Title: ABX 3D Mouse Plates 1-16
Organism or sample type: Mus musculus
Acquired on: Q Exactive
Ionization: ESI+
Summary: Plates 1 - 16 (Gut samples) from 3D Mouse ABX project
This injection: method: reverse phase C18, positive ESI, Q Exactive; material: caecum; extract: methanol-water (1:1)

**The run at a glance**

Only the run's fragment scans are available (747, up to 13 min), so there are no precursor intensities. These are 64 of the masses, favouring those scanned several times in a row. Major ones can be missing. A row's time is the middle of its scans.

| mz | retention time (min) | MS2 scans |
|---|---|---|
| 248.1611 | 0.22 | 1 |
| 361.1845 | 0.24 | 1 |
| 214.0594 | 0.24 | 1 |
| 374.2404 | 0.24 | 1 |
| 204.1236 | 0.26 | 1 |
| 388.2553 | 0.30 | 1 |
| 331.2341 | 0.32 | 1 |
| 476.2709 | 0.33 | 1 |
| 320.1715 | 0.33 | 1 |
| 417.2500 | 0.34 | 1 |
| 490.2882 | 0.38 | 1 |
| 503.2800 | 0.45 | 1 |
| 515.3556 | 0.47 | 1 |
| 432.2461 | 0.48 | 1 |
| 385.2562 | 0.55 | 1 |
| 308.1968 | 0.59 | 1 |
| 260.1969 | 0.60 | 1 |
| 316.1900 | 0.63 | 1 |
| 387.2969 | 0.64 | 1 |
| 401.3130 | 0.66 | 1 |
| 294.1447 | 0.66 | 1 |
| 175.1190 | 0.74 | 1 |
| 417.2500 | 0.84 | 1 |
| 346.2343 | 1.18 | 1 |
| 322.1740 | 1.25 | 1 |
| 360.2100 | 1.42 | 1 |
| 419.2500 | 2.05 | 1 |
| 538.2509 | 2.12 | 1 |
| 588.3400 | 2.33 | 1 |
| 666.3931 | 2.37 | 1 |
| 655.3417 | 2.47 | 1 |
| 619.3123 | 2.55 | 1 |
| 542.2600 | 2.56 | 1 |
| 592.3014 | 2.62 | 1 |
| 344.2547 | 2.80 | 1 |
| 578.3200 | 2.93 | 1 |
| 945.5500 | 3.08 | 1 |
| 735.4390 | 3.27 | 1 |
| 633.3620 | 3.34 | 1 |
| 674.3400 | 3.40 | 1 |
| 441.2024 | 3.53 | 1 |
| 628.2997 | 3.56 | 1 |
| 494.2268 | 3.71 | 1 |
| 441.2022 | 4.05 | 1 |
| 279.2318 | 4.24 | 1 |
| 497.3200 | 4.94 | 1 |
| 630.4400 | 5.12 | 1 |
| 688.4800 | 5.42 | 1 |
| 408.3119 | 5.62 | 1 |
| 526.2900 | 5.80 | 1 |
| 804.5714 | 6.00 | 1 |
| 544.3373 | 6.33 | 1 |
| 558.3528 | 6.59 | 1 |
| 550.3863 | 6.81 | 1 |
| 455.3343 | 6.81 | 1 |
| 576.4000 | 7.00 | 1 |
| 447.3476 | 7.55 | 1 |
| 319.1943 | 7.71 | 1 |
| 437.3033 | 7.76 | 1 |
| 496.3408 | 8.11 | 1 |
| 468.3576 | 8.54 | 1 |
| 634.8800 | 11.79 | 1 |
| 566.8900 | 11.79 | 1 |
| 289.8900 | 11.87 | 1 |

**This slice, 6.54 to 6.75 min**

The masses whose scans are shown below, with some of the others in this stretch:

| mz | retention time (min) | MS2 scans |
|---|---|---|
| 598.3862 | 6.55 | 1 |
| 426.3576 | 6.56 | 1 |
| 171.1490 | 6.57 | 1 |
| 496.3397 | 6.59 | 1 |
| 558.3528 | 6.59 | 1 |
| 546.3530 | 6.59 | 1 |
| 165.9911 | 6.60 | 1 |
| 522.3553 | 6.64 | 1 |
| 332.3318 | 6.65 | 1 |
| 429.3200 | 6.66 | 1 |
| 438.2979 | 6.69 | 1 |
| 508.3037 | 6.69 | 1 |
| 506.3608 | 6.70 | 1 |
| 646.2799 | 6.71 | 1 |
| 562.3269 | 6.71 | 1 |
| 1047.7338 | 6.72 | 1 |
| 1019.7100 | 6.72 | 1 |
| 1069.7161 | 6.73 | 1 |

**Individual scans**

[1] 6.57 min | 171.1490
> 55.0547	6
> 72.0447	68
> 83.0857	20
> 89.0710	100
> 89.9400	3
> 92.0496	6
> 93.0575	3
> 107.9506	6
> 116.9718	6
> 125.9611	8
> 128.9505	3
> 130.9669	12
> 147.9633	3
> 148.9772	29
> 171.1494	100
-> Fragments: 89.0710 C3H9N2O+, 83.0857 C6H11+, 72.0447 C3H6NO+, 55.0547 C4H7+. [M+H]+ of C9H18N2O; best candidate, uncertain: 3-Cyclohexyl-1,1-dimethylurea, CN(C)C(=O)NC1CCCCC1. Confidence 0.58.
Ranked candidates for C9H18N2O [M+H]+:
  3-Cyclohexyl-1,1-dimethylurea, CN(C)C(=O)NC1CCCCC1 0.58
  something else 0.42

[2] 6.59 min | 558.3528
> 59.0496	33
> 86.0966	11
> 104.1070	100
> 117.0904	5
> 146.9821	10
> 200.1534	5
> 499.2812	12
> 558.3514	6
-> A weak lead: LPC 19:1, C27H54NO7P, [M+Na]+. Confidence 0.93.

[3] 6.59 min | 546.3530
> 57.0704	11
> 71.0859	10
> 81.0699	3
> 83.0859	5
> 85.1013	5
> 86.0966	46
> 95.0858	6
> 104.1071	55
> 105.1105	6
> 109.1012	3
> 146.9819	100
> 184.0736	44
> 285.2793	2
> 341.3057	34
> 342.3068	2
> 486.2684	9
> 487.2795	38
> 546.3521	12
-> Fragment formulas: 146.9819 C2H5NaO4P+, 104.1071 C5H14NO+. Ion C26H54NNaO7P+, likely [M+Na]+ of C26H54NO7P; structure open. Confidence 0.98. Class: Glycerophospholipids.

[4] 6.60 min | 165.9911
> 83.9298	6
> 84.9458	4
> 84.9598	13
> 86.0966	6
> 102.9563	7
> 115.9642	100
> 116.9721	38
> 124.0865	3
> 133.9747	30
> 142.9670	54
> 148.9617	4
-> Reads as inorganic or metal-containing ion. Confidence 0.80.

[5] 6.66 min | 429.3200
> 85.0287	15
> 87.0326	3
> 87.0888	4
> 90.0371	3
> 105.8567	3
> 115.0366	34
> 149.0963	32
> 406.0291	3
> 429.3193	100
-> Best ion formula, uncertain: C22H46NaO6+. This scan alone may not settle the call. Confidence 0.72.

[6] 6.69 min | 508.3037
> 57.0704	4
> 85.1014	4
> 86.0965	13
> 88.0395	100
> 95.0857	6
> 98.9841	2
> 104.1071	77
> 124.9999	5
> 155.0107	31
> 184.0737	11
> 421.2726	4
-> Fragments: 155.0107 C3H8O5P+, 104.1071 C5H14NO+, 88.0395 C3H6NO2+. Best ion formula, uncertain: C24H47NO8P+. Confidence 0.81. Class: Glycerophospholipids.

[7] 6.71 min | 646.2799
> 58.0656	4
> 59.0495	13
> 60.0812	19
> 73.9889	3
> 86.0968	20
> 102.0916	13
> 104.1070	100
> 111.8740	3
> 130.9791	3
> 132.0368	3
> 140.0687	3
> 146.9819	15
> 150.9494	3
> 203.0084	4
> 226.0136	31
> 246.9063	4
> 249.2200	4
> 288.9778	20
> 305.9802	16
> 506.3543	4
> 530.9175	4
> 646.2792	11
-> Small ions: 104.1070 C5H14NO+, 102.0916 C5H12NO+, 86.0968 C5H12N+, 60.0812 C3H10N+, 59.0495 C3H7O+.

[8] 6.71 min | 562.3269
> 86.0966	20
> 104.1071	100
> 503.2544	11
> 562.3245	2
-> Peaks explained: 104.1071 C5H14NO+, 86.0966 C5H12N+. A weak lead: LPC 18:0, C26H54NO7P, [M+K]+. Confidence 0.56.

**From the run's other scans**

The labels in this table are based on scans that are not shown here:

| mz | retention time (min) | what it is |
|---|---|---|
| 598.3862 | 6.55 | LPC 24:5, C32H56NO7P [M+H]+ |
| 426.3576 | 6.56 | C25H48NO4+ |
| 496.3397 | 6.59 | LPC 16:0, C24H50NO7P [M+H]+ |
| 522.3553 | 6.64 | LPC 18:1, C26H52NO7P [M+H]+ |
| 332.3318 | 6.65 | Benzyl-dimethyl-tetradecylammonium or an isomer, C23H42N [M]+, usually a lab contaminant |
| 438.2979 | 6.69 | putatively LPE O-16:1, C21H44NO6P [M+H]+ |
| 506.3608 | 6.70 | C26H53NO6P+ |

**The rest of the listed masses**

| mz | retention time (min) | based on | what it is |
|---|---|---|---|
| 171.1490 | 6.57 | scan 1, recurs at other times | tentatively 3-Cyclohexyl-1,1-dimethylurea, C9H18N2O [M+H]+ (perhaps background, or a peak's tail) |
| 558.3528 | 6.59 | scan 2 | tentatively LPC 19:1, C27H54NO7P [M+Na]+ |
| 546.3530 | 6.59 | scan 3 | probably C26H54NO7P [M+Na]+ |
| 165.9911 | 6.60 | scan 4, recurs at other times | probably an inorganic or metal-containing ion (perhaps background, or a peak's tail) |
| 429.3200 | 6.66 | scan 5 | tentatively C22H46NaO6+ |
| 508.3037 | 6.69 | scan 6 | tentatively C24H47NO8P+ |
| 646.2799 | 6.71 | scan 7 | unassigned |
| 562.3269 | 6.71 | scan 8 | tentatively LPC 18:0, C26H54NO7P [M+K]+ |
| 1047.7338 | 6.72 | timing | probably [2M+H]+ of the molecule that gives 562.3269 (tentatively LPC 18:0) |
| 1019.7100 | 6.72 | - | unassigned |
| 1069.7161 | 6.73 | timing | probably [2M+Na]+ of the molecule that gives 562.3269 (tentatively LPC 18:0) |

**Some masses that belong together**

- At 6.71 min, 3 masses probably come from one molecule, tentatively LPC 18:0 (C26H54NO7P): 562.3269 [M+K]+, 1047.7338 [2M+H]+ and 1069.7161 [2M+Na]+.